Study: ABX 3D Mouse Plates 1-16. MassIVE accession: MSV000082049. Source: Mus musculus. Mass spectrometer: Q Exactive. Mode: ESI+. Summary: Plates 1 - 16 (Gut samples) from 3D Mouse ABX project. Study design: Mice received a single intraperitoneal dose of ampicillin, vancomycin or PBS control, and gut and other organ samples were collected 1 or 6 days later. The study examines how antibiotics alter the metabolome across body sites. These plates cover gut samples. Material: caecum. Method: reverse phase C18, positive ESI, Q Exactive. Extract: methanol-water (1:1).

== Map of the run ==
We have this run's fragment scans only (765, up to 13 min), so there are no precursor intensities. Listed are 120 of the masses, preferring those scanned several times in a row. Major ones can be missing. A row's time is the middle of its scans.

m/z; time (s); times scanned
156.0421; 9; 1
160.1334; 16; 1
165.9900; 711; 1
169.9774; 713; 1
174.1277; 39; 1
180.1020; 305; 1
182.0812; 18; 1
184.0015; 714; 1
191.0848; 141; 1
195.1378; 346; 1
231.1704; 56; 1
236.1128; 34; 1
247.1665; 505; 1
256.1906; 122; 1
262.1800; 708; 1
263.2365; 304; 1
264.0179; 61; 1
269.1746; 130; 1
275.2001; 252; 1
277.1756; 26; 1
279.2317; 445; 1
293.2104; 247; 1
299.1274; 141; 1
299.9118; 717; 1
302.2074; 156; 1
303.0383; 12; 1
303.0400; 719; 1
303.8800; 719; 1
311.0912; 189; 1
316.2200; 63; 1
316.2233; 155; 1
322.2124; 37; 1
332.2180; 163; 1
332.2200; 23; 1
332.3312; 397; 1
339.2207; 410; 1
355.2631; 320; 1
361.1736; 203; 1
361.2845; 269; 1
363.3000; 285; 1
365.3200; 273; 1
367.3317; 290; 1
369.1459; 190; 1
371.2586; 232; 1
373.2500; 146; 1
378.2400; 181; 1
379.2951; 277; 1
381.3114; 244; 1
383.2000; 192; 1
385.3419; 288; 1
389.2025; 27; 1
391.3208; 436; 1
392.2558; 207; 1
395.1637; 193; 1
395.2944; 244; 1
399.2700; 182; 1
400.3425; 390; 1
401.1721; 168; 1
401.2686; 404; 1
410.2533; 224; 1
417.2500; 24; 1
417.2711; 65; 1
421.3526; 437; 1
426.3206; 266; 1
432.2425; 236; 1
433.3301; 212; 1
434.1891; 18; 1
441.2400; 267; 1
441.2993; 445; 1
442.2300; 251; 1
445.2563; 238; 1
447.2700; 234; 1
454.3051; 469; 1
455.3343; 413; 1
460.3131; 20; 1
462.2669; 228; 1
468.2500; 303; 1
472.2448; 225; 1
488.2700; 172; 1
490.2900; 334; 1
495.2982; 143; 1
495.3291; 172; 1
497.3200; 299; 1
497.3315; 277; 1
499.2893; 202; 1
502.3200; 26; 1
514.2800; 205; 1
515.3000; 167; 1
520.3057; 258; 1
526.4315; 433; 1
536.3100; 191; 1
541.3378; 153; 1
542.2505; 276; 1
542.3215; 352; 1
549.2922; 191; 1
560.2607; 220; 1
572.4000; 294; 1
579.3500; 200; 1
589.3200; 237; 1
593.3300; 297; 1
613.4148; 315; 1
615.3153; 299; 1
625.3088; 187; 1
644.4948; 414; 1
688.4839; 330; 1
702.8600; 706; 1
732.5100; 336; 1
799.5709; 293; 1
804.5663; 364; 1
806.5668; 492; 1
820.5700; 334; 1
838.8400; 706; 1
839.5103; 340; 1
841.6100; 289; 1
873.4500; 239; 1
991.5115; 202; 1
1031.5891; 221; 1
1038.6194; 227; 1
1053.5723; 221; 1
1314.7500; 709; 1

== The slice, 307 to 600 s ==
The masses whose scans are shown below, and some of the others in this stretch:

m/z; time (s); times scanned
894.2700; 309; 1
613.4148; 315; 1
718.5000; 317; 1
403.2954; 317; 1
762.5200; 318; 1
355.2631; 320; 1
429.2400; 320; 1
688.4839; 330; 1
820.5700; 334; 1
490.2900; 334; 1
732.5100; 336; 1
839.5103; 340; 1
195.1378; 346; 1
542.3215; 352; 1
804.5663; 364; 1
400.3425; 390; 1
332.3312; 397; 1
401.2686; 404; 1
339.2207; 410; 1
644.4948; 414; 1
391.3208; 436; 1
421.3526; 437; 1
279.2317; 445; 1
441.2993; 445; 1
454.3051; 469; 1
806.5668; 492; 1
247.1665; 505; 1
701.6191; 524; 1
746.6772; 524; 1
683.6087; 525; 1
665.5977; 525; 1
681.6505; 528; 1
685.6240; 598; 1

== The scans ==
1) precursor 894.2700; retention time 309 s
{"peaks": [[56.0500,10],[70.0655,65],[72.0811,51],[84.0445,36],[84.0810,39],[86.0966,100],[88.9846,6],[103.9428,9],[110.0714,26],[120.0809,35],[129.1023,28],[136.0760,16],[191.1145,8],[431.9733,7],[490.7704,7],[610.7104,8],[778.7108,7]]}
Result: Fragments with one fitting formula: 136.0760 C8H10NO+, 129.1023 C6H13N2O+, 120.0809 C8H10N+, 110.0714 C5H8N3+, 86.0966 C5H12N+, 84.0810 C5H10N+, 84.0445 C4H6NO+, 72.0811 C4H10N+, 70.0655 C4H8N+, 56.0500 C3H6N+. Often a marker: 136.0760 (tyrosine immonium), 120.0809 (phenylalanine immonium), 110.0714 (histidine immonium); isomers are possible. No formula scored well. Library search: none.

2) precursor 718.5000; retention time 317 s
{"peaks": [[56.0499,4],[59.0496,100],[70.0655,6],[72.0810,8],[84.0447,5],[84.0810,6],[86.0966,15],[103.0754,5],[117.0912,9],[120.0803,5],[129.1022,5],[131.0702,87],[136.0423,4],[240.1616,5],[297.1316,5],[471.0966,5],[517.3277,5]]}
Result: Fragments with one fitting formula: 120.0803 C8H10N+, 117.0912 C6H13O2+, 103.0754 C5H11O2+, 86.0966 C5H12N+, 84.0810 C5H10N+, 72.0810 C4H10N+, 70.0655 C4H8N+, 59.0496 C3H7O+. Often a marker: 86.0966 (leucine or isoleucine immonium); isomers are possible. Formula candidates: C40H68N3O8+, score 0.10. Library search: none.

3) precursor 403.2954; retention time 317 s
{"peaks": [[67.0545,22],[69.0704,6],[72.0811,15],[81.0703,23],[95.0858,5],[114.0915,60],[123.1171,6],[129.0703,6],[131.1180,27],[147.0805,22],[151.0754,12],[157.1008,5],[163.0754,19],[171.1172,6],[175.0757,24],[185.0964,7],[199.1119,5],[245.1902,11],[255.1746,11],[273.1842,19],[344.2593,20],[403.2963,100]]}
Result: Ion formula probably C24H39N2O3+. Estimated probability 0.52.
Annotated peaks: m/z 67.0545 C5H7+; m/z 69.0704 C5H9+; m/z 72.0811 C4H10N+; m/z 81.0703 C6H9+; m/z 95.0858 C7H11+; m/z 114.0915 C6H12NO+; m/z 123.1171 C9H15+; m/z 129.0703 C10H9+; m/z 131.1180 C6H15N2O+; m/z 147.0805 C10H11O+; m/z 151.0754 C9H11O2+; m/z 157.1008 C12H13+; m/z 163.0754 C10H11O2+; m/z 171.1172 C13H15+; m/z 175.0757 C11H11O2+; m/z 185.0964 C13H13O+; m/z 199.1119 C14H15O+; m/z 245.1902 C17H25O+; m/z 255.1746 C18H23O+; m/z 273.1842 C18H25O2+; m/z 344.2593 C22H34NO2+; m/z 403.2963 C24H39N2O3+ precursor

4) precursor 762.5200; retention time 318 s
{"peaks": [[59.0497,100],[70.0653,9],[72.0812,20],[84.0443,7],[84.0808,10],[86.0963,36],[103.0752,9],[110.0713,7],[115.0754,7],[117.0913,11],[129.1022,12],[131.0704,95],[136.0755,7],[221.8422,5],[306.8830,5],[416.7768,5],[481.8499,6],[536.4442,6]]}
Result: Fragments with one fitting formula: 131.0704 C6H11O3+, 129.1022 C6H13N2O+, 117.0913 C6H13O2+, 115.0754 C6H11O2+, 110.0713 C5H8N3+, 86.0963 C5H12N+, 84.0808 C5H10N+, 84.0443 C4H6NO+, 72.0812 C4H10N+, 70.0653 C4H8N+, 59.0497 C3H7O+. Often a marker: 86.0963 (leucine or isoleucine immonium); isomers are possible. No formula scored well. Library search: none.

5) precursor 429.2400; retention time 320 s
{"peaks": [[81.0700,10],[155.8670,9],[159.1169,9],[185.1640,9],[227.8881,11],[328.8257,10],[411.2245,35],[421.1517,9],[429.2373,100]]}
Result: Fragments with one fitting formula: 159.1169 C12H15+, 81.0700 C6H9+. No formula scored well. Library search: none.

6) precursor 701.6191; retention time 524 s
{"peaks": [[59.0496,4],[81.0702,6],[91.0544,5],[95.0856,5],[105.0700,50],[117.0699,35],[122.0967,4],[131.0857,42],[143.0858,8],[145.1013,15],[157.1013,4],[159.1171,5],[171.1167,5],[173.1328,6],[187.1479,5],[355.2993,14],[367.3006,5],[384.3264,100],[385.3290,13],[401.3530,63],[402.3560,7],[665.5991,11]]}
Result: [M+H]+ of C44H80N2O4; a weak lead is CCCCCCC(O)CCCCCCCCCCC(=O)NCc1cccc(CNC(=O)CCCCCCCCCCC(O)CCCCCC)c1 or something close to it. Estimated probability 0.53. Likely class: Fatty Acyls.
Annotated peaks: m/z 81.0702 C6H9+; m/z 91.0544 C7H7+; m/z 95.0856 C7H11+; m/z 105.0700 C8H9+; m/z 117.0699 C9H9+; m/z 122.0967 C8H12N+; m/z 131.0857 C10H11+; m/z 143.0858 C11H11+; m/z 145.1013 C11H13+; m/z 157.1013 C12H13+; m/z 159.1171 C12H15+; m/z 171.1167 C13H15+; m/z 173.1328 C13H17+; m/z 187.1479 C14H19+; m/z 355.2993 C25H39O+; m/z 367.3006 C26H39O+; m/z 384.3264 C26H42NO+; m/z 401.3530 C26H45N2O+; m/z 665.5991 C44H77N2O2+

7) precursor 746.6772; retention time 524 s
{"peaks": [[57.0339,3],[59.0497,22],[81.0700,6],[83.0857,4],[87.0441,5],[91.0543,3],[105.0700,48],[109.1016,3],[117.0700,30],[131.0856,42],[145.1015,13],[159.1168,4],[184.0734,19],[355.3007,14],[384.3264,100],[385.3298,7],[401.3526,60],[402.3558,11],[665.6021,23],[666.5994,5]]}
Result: Fragments with one fitting formula: 145.1015 C11H13+, 131.0856 C10H11+, 117.0700 C9H9+, 105.0700 C8H9+, 87.0441 C4H7O2+, 81.0700 C6H9+, 59.0497 C3H7O+. Formula candidates: C44H93NO5P+, score 0.09. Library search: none.

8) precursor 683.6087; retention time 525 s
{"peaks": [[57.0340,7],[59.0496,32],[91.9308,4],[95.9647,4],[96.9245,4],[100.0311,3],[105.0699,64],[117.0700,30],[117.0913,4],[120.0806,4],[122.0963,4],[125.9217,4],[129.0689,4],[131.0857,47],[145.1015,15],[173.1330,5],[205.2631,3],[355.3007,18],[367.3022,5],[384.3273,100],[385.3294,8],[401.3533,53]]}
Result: Elutes with scan 6, and together they fit one molecule, C44H80N2O4, as [M+H]+ there and [M+H-H2O]+ here. Without that clue: Fragments with one fitting formula: 145.1015 C11H13+, 131.0857 C10H11+, 117.0700 C9H9+, 105.0699 C8H9+, 59.0496 C3H7O+, 57.0340 C3H5O+. Formula candidates: C44H79N2O3+, score 0.47. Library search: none.

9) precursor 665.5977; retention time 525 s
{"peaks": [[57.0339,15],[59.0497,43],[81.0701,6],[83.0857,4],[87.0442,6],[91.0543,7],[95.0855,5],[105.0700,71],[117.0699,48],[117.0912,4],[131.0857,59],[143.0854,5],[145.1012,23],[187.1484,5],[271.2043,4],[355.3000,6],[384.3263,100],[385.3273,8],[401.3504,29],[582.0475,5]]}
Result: Appears at about the same time as scan 6, and the two masses fit one molecule, C44H80N2O4, as [M+H]+ there and [M+H-2H2O]+ here. Without that clue: Fragments with one fitting formula: 145.1012 C11H13+, 143.0854 C11H11+, 131.0857 C10H11+, 117.0699 C9H9+, 105.0700 C8H9+, 91.0543 C7H7+, 87.0442 C4H7O2+, 81.0701 C6H9+, 59.0497 C3H7O+, 57.0339 C3H5O+. Formula candidates: C44H77N2O2+, score 0.36. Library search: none.

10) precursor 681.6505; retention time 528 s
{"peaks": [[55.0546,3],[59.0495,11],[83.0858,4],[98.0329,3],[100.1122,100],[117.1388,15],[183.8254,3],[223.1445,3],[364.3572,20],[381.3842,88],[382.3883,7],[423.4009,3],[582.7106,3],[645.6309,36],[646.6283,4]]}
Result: [M+H]+ of C42H84N2O4; a weak lead is CCCCCCC(O)CCCCCCCCCCC(=O)NCCCCCCNC(=O)CCCCCCCCCCC(O)CCCCCC or something close to it. Estimated probability 0.58. Likely class: Fatty Acyls.
Annotated peaks: m/z 59.0495 C3H7O+; m/z 100.1122 C6H14N+; m/z 117.1388 C6H17N2+; m/z 364.3572 C24H46NO+; m/z 381.3842 C24H49N2O+; m/z 645.6309 C42H81N2O2+

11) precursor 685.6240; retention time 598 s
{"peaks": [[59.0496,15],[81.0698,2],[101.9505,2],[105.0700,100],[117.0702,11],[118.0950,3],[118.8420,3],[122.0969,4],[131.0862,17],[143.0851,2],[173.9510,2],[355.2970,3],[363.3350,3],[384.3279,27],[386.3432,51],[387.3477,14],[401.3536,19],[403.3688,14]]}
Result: Likely formula C44H80N2O3 ([M+H]+, ion C44H81N2O3+). Estimated probability 0.83. Likely class: Fatty Acyls.
Annotated peaks: m/z 59.0496 C3H7O+; m/z 105.0700 C8H9+; m/z 117.0702 C9H9+; m/z 131.0862 C10H11+; m/z 384.3279 C26H42NO+; m/z 386.3432 C26H44NO+; m/z 401.3536 C26H45N2O+; m/z 403.3688 C26H47N2O+

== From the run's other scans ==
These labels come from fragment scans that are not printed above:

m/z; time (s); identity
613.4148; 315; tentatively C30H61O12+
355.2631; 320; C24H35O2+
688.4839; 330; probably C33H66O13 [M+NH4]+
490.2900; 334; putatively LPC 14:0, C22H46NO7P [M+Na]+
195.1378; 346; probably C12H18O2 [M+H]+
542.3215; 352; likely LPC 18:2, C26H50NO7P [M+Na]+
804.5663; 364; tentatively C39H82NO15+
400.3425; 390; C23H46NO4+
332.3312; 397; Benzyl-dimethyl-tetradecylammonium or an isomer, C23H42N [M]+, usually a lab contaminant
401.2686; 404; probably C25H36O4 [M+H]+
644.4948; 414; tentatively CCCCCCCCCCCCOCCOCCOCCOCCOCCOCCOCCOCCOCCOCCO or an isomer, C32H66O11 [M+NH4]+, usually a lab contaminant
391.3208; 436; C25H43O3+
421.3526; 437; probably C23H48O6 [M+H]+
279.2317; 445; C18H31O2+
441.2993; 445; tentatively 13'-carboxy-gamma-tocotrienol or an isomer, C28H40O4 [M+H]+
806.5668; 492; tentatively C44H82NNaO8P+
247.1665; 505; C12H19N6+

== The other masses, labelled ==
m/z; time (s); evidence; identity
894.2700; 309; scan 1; unassigned
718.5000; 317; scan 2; unassigned
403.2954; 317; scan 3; tentatively C24H39N2O3+
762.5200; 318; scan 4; unassigned
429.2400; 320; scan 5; unassigned
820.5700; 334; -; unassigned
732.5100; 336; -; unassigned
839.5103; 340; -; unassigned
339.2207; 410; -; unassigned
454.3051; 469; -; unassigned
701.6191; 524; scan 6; tentatively CCCCCCC(O)CCCCCCCCCCC(=O)NCc1cccc(CNC(=O)CCCCCCCCCCC(O)CCCCCC)c1 or an isomer, C44H80N2O4 [M+H]+, usually a lab contaminant
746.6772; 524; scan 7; unassigned
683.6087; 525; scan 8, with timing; probably [M+H-H2O]+ of the molecule that gives 701.6191 (C44H80N2O4), usually a lab contaminant
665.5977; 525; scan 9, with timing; probably [M+H-2H2O]+ of the molecule that gives 701.6191 (C44H80N2O4), usually a lab contaminant
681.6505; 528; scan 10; tentatively CCCCCCC(O)CCCCCCCCCCC(=O)NCCCCCCNC(=O)CCCCCCCCCCC(O)CCCCCC or an isomer, C42H84N2O4 [M+H]+, usually a lab contaminant
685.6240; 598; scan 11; probably C44H80N2O3 [M+H]+

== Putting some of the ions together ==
- At 524 s, 3 masses probably come from one molecule, tentatively CCCCCCC(O)CCCCCCCCCCC(=O)NCc1cccc(CNC(=O)CCCCCCCCCCC(O)CCCCCC)c1 or an isomer (C44H80N2O4), usually a lab contaminant: 701.6191 [M+H]+, 683.6087 [M+H-H2O]+ and 665.5977 [M+H-2H2O]+.